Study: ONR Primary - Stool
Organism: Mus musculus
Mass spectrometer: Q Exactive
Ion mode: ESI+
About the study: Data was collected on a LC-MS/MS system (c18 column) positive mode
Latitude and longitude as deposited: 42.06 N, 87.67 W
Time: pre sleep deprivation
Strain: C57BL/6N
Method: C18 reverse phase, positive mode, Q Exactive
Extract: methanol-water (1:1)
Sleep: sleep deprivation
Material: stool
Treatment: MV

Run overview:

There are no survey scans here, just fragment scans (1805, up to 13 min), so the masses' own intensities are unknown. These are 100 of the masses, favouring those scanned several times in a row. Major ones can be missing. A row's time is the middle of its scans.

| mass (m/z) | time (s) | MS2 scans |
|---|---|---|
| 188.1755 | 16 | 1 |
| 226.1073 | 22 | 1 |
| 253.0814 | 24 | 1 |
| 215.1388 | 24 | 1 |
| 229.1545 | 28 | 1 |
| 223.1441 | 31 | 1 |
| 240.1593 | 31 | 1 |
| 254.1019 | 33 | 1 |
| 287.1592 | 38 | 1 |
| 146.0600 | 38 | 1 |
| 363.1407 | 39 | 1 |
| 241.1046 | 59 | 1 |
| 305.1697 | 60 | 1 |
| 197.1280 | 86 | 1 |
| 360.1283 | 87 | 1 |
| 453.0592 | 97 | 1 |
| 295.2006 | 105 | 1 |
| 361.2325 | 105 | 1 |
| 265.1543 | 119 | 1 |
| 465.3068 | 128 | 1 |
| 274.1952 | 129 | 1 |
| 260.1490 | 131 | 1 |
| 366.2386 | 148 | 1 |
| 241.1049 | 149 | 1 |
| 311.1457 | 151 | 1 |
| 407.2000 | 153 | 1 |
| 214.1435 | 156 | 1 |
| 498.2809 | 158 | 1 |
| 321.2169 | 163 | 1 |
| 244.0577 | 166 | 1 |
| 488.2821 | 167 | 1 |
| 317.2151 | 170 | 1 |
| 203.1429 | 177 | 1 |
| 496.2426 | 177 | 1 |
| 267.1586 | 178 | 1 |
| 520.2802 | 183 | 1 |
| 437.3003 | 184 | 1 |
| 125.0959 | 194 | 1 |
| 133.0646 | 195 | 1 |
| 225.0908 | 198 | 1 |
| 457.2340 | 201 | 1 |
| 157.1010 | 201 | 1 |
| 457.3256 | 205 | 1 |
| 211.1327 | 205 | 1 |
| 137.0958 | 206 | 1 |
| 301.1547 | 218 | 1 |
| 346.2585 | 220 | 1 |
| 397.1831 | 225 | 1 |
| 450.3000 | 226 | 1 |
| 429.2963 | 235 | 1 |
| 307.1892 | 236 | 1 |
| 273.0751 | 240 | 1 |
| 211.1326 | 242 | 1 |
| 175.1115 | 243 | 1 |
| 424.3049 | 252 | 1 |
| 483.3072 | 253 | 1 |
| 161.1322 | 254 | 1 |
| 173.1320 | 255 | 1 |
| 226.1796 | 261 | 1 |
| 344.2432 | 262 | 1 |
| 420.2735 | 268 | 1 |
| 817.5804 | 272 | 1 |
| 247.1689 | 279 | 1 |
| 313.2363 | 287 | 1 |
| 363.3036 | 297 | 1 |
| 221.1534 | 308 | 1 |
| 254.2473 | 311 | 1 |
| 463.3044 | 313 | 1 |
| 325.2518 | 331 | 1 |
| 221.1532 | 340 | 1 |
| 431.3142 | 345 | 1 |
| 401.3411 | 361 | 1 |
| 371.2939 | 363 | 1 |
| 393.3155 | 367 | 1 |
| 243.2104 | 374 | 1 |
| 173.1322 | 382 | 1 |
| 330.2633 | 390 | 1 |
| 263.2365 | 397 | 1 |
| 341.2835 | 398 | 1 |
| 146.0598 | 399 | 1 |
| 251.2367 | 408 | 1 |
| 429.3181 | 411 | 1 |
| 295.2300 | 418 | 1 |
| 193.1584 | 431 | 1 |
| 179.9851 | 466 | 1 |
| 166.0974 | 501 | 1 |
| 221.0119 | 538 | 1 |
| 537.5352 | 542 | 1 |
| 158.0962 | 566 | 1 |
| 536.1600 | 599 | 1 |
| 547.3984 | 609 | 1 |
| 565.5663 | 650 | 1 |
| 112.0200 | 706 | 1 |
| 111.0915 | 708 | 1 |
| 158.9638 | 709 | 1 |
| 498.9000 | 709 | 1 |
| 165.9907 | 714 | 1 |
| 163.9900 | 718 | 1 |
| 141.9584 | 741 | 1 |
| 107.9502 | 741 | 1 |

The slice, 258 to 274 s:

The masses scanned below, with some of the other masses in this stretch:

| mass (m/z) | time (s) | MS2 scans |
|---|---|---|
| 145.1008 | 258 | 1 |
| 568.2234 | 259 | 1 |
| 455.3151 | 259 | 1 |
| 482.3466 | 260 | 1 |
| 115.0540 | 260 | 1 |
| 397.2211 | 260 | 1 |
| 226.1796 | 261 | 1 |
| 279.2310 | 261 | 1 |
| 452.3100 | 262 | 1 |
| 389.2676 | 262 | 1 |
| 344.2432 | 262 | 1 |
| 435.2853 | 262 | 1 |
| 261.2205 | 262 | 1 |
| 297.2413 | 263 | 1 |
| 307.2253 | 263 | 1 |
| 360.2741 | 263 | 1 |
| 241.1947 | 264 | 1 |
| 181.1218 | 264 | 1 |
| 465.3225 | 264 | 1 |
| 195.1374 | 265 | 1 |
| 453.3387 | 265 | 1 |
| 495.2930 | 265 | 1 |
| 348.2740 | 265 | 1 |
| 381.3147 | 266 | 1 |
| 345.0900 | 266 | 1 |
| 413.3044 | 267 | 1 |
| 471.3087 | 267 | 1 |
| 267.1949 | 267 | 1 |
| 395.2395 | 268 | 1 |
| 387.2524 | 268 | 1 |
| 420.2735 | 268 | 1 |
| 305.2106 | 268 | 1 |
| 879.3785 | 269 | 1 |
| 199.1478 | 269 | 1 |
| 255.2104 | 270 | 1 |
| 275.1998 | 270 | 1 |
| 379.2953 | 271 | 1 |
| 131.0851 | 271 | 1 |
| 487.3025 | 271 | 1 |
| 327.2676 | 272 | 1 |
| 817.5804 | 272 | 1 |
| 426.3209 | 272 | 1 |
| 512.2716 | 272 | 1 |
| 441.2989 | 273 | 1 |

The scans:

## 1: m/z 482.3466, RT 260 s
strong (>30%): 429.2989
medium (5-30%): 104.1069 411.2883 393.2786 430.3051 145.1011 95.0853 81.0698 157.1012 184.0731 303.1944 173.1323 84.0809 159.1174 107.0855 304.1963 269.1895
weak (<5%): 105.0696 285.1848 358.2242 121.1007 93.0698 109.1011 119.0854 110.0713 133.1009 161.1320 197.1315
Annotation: Ion formula C27H48NO6+; adduct and structure open. Confidence 1.00.
Peaks: 81.0698 = C6H9+; 95.0853 = C7H11+; 107.0855 = C8H11+; 145.1011 = C11H13+; 157.1012 = C12H13+; 159.1174 = C12H15+; 173.1323 = C13H17+; 393.2786 = C27H37O2+; 411.2883 = C27H39O3+; 429.2989 = C27H41O4+

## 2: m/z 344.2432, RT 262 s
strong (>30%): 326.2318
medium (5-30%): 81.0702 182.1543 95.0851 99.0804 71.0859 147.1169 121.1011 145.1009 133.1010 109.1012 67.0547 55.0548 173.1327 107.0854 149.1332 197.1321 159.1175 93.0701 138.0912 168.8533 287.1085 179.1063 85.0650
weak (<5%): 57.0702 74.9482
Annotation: C18H34NO5+; most likely C18H33NO5 as [M+H]+. No structure assigned. Confidence 0.92.
Peaks: 55.0548 = C4H7+; 57.0702 = C4H9+; 67.0547 = C5H7+; 71.0859 = C5H11+; 81.0702 = C6H9+; 85.0650 = C5H9O+; 93.0701 = C7H9+; 95.0851 = C7H11+; 99.0804 = C6H11O+; 107.0854 = C8H11+; 109.1012 = C8H13+; 121.1011 = C9H13+; 133.1010 = C10H13+; 138.0912 = C8H12NO+; 145.1009 = C11H13+; 147.1169 = C11H15+; 149.1332 = C11H17+; 159.1175 = C12H15+; 173.1327 = C13H17+; 179.1063 = C11H15O2+; 182.1543 = C11H20NO+; 197.1321 = C15H17+; 326.2318 = C18H32NO4+

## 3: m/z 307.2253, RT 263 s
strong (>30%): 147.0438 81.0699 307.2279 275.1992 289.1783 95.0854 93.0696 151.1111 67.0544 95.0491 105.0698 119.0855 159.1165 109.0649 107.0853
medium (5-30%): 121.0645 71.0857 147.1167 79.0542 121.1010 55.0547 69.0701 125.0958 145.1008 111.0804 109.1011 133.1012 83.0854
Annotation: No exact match. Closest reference: FA 18:3;O2 ([M+H-H2O]+ 293.2111), shifted by +14.0157 (+CH2). That gives C19H31O3+. Reads as one more CH2 (methylated form or homolog). The formula is firmer than the structure.
Peaks: 55.0547 = C4H7+; 67.0544 = C5H7+; 69.0701 = C5H9+; 79.0542 = C6H7+; 81.0699 = C6H9+; 83.0854 = C6H11+; 93.0696 = C7H9+; 95.0491 = C6H7O+; 95.0854 = C7H11+; 105.0698 = C8H9+; 107.0853 = C8H11+; 109.0649 = C7H9O+; 109.1011 = C8H13+; 111.0804 = C7H11O+; 119.0855 = C9H11+; 121.0645 = C8H9O+; 121.1010 = C9H13+; 125.0958 = C8H13O+; 133.1012 = C10H13+; 145.1008 = C11H13+; 147.1167 = C11H15+; 151.1111 = C10H15O+; 159.1165 = C12H15+; 275.1992 = C18H27O2+; 307.2279 = C19H31O3+ (precursor)

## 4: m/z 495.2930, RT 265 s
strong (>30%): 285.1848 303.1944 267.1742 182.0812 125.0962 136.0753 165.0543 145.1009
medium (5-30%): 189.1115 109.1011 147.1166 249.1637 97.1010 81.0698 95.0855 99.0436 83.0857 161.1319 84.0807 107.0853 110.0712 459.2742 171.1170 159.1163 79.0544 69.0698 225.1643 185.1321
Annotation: Low-mass fragments fit 171.1170 C13H15+, 161.1319 C12H17+, 159.1163 C12H15+, 147.1166 C11H15+, 145.1009 C11H13+, 136.0753 C8H10NO+, 125.0962 C8H13O+, 110.0712 C5H8N3+, 109.1011 C8H13+, 107.0853 C8H11+, 97.1010 C7H13+, 95.0855 C7H11+, 84.0807 C5H10N+, 83.0857 C6H11+, 81.0698 C6H9+, 79.0544 C6H7+, 69.0698 C5H9+. Formula: undetermined. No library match.

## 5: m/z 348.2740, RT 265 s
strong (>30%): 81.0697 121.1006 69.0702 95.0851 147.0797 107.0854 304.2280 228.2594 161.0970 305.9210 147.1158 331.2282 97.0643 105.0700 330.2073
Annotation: Ion formula probably C18H38NO5+. Confidence 0.74.
Peaks: 69.0702 = C5H9+; 81.0697 = C6H9+; 95.0851 = C7H11+; 97.0643 = C6H9O+; 105.0700 = C8H9+; 107.0854 = C8H11+; 121.1006 = C9H13+; 147.0797 = C10H11O+; 147.1158 = C11H15+

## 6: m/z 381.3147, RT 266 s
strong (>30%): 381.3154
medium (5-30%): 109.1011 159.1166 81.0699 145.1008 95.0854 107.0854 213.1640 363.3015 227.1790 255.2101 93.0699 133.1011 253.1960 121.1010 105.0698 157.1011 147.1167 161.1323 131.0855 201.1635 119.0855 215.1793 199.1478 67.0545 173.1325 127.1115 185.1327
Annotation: Level 3: related to the [M+H-H2O]+ ion of 24-oxocholesterol (LMST01010133), CC(C)C(=O)CCC(C)C1CCC2C3CC=C4CC(O)CCC4(C)C3CCC12C, with -H2 (-2.0157 Da). Ion formula C27H41O+. The formula is firmer than the structure.
Peaks: 67.0545 = C5H7+; 81.0699 = C6H9+; 93.0699 = C7H9+; 95.0854 = C7H11+; 105.0698 = C8H9+; 107.0854 = C8H11+; 109.1011 = C8H13+; 119.0855 = C9H11+; 121.1010 = C9H13+; 127.1115 = C8H15O+; 131.0855 = C10H11+; 133.1011 = C10H13+; 145.1008 = C11H13+; 147.1167 = C11H15+; 157.1011 = C12H13+; 159.1166 = C12H15+; 161.1323 = C12H17+; 173.1325 = C13H17+; 185.1327 = C14H17+; 199.1478 = C15H19+; 201.1635 = C15H21+; 213.1640 = C16H21+; 215.1793 = C16H23+; 227.1790 = C17H23+; 255.2101 = C19H27+; 381.3154 = C27H41O+ (precursor)

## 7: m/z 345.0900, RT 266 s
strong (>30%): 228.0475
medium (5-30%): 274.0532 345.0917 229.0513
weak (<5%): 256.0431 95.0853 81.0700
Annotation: C17H17N2O4S+; most likely C17H16N2O4S as [M+H]+. No structure assigned. A better scan would help confirm this. Confidence 0.74.
Peaks: 228.0475 = C13H10NOS+; 256.0431 = C14H10NO2S+; 274.0532 = C14H12NO3S+; 345.0917 = C17H17N2O4S+ (precursor)

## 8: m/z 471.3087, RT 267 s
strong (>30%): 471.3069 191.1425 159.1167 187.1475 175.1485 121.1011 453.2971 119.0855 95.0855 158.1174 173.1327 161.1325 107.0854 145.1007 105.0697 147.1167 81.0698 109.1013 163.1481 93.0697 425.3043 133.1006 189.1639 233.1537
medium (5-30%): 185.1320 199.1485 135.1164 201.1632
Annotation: Neutral losses: H2O to 453.2971, CH2O2 to 425.3043. Low-mass fragments fit 173.1327 C13H17+, 163.1481 C12H19+, 161.1325 C12H17+, 159.1167 C12H15+, 158.1174 C8H16NO2+, 147.1167 C11H15+, 145.1007 C11H13+, 135.1164 C10H15+, 133.1006 C10H13+, 121.1011 C9H13+, 119.0855 C9H11+, 109.1013 C8H13+, 107.0854 C8H11+, 105.0697 C8H9+, 95.0855 C7H11+, 93.0697 C7H9+, 81.0698 C6H9+. Formula: undetermined. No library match.

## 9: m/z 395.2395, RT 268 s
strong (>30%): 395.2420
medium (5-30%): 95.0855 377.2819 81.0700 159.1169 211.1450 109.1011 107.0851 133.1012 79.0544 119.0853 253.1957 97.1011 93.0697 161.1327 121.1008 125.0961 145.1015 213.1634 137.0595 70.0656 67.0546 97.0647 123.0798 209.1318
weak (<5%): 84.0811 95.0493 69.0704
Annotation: Low-mass fragments fit 161.1327 C12H17+, 159.1169 C12H15+, 145.1015 C11H13+, 133.1012 C10H13+, 125.0961 C8H13O+, 121.1008 C9H13+, 119.0853 C9H11+, 109.1011 C8H13+, 107.0851 C8H11+, 97.1011 C7H13+, 97.0647 C6H9O+, 95.0855 C7H11+, 95.0493 C6H7O+, 93.0697 C7H9+, 84.0811 C5H10N+, 81.0700 C6H9+, 79.0544 C6H7+, 70.0656 C4H8N+, 69.0704 C5H9+, 67.0546 C5H7+. Formula: undetermined. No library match.

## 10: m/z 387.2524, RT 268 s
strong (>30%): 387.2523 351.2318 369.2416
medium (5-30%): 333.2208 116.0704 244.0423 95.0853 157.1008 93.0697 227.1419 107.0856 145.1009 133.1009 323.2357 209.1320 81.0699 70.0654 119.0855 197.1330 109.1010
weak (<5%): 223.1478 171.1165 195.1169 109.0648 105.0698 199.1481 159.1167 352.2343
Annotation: Neutral losses: H2O to 369.2416, 2 H2O to 351.2318, 3 H2O to 333.2208, CH2O2 + H2O to 323.2357. Low-mass fragments fit 171.1165 C13H15+, 159.1167 C12H15+, 157.1008 C12H13+, 145.1009 C11H13+, 133.1009 C10H13+, 119.0855 C9H11+, 116.0704 C5H10NO2+, 109.1010 C8H13+, 109.0648 C7H9O+, 107.0856 C8H11+, 105.0698 C8H9+, 95.0853 C7H11+, 93.0697 C7H9+, 81.0699 C6H9+, 70.0654 C4H8N+. Formula: undetermined. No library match.

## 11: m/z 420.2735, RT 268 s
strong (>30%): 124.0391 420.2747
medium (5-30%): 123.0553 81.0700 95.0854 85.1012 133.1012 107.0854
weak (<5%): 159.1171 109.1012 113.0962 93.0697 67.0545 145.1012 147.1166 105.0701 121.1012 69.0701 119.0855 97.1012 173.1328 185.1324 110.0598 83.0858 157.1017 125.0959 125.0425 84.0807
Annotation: Candidate ion formulas, none certain: C24H38NO5+, score 0.89. Under C24H38NO5+: assigned ions: 133.1012 C10H13+, 107.0854 C8H11+, 95.0854 C7H11+, 85.1012 C6H13+, 81.0700 C6H9+. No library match.

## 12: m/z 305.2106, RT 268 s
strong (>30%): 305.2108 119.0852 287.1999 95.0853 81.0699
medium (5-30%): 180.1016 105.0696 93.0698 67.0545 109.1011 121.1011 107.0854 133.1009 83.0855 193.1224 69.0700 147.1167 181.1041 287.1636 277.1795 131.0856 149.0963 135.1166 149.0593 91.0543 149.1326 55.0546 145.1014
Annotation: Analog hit: FA 18:4;O | [M+H-H2O]+ | delta +30.0106 | +CH2O. Ion formula C19H29O3+. The formula is firmer than the structure.
Peaks: 55.0546 = C4H7+; 67.0545 = C5H7+; 69.0700 = C5H9+; 81.0699 = C6H9+; 83.0855 = C6H11+; 91.0543 = C7H7+; 93.0698 = C7H9+; 95.0853 = C7H11+; 105.0696 = C8H9+; 107.0854 = C8H11+; 109.1011 = C8H13+; 119.0852 = C9H11+; 121.1011 = C9H13+; 131.0856 = C10H11+; 133.1009 = C10H13+; 135.1166 = C10H15+; 145.1014 = C11H13+; 147.1167 = C11H15+; 149.0963 = C10H13O+; 193.1224 = C12H17O2+; 287.1999 = C19H27O2+; 305.2108 = C19H29O3+ (precursor)

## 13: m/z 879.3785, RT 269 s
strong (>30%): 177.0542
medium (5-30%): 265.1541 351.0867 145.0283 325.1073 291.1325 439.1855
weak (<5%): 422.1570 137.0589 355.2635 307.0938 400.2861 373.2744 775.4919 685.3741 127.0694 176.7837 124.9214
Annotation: C48H55N4O12+; most likely C48H54N4O12 as [M+H]+. No structure assigned. Confidence 0.86.
Peaks: 145.0283 = C9H5O2+; 177.0542 = C10H9O3+; 265.1541 = C14H21N2O3+; 291.1325 = C15H19N2O4+; 439.1855 = C24H27N2O6+

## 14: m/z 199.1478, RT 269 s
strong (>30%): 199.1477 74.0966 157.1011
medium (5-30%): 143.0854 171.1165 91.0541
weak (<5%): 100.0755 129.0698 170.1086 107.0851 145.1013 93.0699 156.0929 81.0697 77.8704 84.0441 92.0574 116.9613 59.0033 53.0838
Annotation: Ion formula C15H19+; adduct and structure open. Confidence 1.00.
Peaks: 81.0697 = C6H9+; 91.0541 = C7H7+; 93.0699 = C7H9+; 107.0851 = C8H11+; 129.0698 = C10H9+; 143.0854 = C11H11+; 145.1013 = C11H13+; 157.1011 = C12H13+; 171.1165 = C13H15+; 199.1477 = C15H19+ (precursor)

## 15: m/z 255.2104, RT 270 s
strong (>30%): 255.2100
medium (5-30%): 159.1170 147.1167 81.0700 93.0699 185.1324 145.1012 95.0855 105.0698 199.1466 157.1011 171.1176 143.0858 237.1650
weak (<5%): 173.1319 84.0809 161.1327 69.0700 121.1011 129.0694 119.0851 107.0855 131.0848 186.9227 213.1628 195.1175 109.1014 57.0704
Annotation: Neutral losses: C3H6 to 213.1628. Low-mass fragments fit 173.1319 C13H17+, 161.1327 C12H17+, 159.1170 C12H15+, 157.1011 C12H13+, 147.1167 C11H15+, 145.1012 C11H13+, 143.0858 C11H11+, 131.0848 C10H11+, 129.0694 C10H9+, 121.1011 C9H13+, 119.0851 C9H11+, 109.1014 C8H13+, 107.0855 C8H11+, 105.0698 C8H9+, 95.0855 C7H11+, 93.0699 C7H9+, 81.0700 C6H9+, 69.0700 C5H9+, 57.0704 C4H9+. Formula: undetermined. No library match.

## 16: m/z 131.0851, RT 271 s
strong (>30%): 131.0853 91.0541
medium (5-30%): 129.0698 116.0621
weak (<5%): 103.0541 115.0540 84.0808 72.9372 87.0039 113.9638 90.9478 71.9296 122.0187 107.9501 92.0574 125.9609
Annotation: Neutral losses: C2H4 to 103.0541. Low-mass fragments fit 129.0698 C10H9+, 115.0540 C9H7+, 103.0541 C8H7+, 91.0541 C7H7+. Formula: undetermined. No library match.

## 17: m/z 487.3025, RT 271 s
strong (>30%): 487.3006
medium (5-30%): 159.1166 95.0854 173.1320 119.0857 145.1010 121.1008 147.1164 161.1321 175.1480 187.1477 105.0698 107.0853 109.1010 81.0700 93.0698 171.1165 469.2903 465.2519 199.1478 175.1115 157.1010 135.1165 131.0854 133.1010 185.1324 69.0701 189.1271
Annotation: Candidate ion formulas, none certain: C22H48O9P+, score 0.52; C27H44NaO6+, score 0.14; C24H43N2O8+, score 0.10. Top candidate: [M+H]+ of C22H47O9P. Under C22H48O9P+: assigned ions: 469.2903 C22H46O8P+, 199.1478 C15H19+, 189.1271 C13H17O+, 187.1477 C14H19+, 185.1324 C14H17+, 175.1480 C13H19+, 175.1115 C12H15O+, 173.1320 C13H17+, 171.1165 C13H15+, 161.1321 C12H17+, 159.1166 C12H15+, 157.1010 C12H13+, 147.1164 C11H15+, 145.1010 C11H13+, 135.1165 C10H15+, 133.1010 C10H13+, 131.0854 C10H11+, 121.1008 C9H13+, 119.0857 C9H11+, 109.1010 C8H13+, 107.0853 C8H11+, 105.0698 C8H9+, 95.0854 C7H11+, 93.0698 C7H9+, 81.0700 C6H9+, 69.0701 C5H9+. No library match.

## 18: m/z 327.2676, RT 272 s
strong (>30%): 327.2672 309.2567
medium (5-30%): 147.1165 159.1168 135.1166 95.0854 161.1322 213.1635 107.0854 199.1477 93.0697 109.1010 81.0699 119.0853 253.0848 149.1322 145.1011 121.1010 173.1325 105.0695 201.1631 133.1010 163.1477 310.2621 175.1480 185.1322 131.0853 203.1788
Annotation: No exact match. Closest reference: Lithocholic acid, CC(CCC(=O)O)C1CCC2C3CCC4CC(O)CCC4(C)C3CCC12C ([M+H-2H2O]+ 341.2839), shifted by -14.0157 (-CH2). That gives C23H35O+. Treat the relationship as a lead only.
Peaks: 81.0699 = C6H9+; 93.0697 = C7H9+; 95.0854 = C7H11+; 105.0695 = C8H9+; 107.0854 = C8H11+; 109.1010 = C8H13+; 119.0853 = C9H11+; 121.1010 = C9H13+; 131.0853 = C10H11+; 133.1010 = C10H13+; 135.1166 = C10H15+; 145.1011 = C11H13+; 147.1165 = C11H15+; 149.1322 = C11H17+; 159.1168 = C12H15+; 161.1322 = C12H17+; 163.1477 = C12H19+; 173.1325 = C13H17+; 175.1480 = C13H19+; 185.1322 = C14H17+; 199.1477 = C15H19+; 201.1631 = C15H21+; 203.1788 = C15H23+; 213.1635 = C16H21+; 309.2567 = C23H33+; 327.2672 = C23H35O+ (precursor)

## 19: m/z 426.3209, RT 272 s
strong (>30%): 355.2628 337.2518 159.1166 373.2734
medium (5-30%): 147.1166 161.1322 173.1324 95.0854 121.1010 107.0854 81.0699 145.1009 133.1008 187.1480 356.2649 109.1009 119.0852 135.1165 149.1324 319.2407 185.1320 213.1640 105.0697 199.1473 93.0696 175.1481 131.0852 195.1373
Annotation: Likely Muricholic acid, CC(CCC(=O)O)C1CCC2C3C(O)C(O)C4CC(O)CCC4(C)C3CCC12C (C24H40O5, [M+NH4]+). Confidence 0.73. Class: Steroids and steroid derivatives.
Ranked candidates for C24H40O5 [M+NH4]+: Muricholic acid, CC(CCC(=O)O)C1CCC2C3C(O)C(O)C4CC(O)CCC4(C)C3CCC12C (0.73); CC(CCC(=O)O)C1CCC2C3C(O)CC4CC(O)CCC4(C)C3C(O)CC12C (0.05); not listed (0.22)
Peaks: 81.0699 = C6H9+; 93.0696 = C7H9+; 95.0854 = C7H11+; 105.0697 = C8H9+; 107.0854 = C8H11+; 109.1009 = C8H13+; 119.0852 = C9H11+; 121.1010 = C9H13+; 131.0852 = C10H11+; 133.1008 = C10H13+; 135.1165 = C10H15+; 145.1009 = C11H13+; 147.1166 = C11H15+; 149.1324 = C11H17+; 159.1166 = C12H15+; 161.1322 = C12H17+; 173.1324 = C13H17+; 175.1481 = C13H19+; 185.1320 = C14H17+; 187.1480 = C14H19+; 195.1373 = C12H19O2+; 199.1473 = C15H19+; 213.1640 = C16H21+; 337.2518 = C24H33O+; 355.2628 = C24H35O2+; 373.2734 = C24H37O3+

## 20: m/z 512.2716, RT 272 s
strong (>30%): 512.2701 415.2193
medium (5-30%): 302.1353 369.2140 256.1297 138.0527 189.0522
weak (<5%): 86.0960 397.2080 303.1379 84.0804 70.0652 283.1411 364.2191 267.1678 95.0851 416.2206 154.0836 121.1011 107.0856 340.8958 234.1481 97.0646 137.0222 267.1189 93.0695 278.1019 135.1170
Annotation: C26H39N3NaO6+; most likely C26H39N3O6 as [M+Na]+. No structure assigned. Confidence 0.96.
Peaks: 70.0652 = C4H8N+; 84.0804 = C5H10N+; 86.0960 = C5H12N+; 95.0851 = C7H11+; 121.1011 = C9H13+; 138.0527 = C5H9NNaO2+; 154.0836 = C6H13NNaO2+; 189.0522 = C9H10NaO3+; 267.1678 = C12H24N2NaO3+; 283.1411 = C15H20N2NaO2+; 364.2191 = C17H31N3NaO4+; 369.2140 = C20H30N2NaO3+; 397.2080 = C21H30N2NaO4+; 415.2193 = C21H32N2NaO5+; 512.2701 = C26H39N3NaO6+ (precursor)

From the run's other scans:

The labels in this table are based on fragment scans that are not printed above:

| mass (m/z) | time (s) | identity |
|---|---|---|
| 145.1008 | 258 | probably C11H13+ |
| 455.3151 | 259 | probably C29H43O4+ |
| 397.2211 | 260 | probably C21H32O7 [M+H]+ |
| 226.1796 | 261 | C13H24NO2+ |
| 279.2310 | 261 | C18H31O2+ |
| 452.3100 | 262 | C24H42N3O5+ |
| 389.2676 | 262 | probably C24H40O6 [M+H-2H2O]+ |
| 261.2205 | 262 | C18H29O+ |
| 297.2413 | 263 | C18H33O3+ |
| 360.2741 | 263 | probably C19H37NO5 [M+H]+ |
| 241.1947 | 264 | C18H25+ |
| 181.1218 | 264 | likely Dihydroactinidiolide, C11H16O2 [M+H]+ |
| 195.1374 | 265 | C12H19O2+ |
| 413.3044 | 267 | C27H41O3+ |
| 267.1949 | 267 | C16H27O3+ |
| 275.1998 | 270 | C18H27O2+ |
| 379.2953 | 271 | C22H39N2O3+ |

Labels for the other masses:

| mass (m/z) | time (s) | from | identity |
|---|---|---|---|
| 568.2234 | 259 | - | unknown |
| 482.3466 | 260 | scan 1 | C27H48NO6+ |
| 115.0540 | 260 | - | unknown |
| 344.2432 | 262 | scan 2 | probably C18H33NO5 [M+H]+ |
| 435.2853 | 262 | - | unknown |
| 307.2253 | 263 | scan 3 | C19H31O3+ |
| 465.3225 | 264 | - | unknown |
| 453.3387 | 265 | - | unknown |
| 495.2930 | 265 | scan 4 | unknown |
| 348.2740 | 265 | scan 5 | tentatively C18H38NO5+ |
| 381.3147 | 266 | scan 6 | C27H41O+ |
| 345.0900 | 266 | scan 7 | probably C17H16N2O4S [M+H]+ |
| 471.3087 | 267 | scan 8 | unknown |
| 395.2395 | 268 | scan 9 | unknown |
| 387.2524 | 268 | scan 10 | unknown |
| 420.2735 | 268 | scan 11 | unknown |
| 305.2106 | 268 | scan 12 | C19H29O3+ |
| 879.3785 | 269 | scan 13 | probably C48H54N4O12 [M+H]+ |
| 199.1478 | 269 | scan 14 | C15H19+ |
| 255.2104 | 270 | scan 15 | unknown |
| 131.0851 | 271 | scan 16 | unknown |
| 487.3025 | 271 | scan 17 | unknown |
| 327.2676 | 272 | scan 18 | C23H35O+ |
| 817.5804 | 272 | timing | probably [2M+H]+ of the molecule that gives 426.3209 (likely Muricholic acid) |
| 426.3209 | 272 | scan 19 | likely Muricholic acid, C24H40O5 [M+NH4]+ |
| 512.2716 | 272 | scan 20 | probably C26H39N3O6 [M+Na]+ |
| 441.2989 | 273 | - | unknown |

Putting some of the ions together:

- At 272 s, 2 masses probably come from one molecule, likely Muricholic acid (C24H40O5): 426.3209 [M+NH4]+ and 817.5804 [2M+H]+.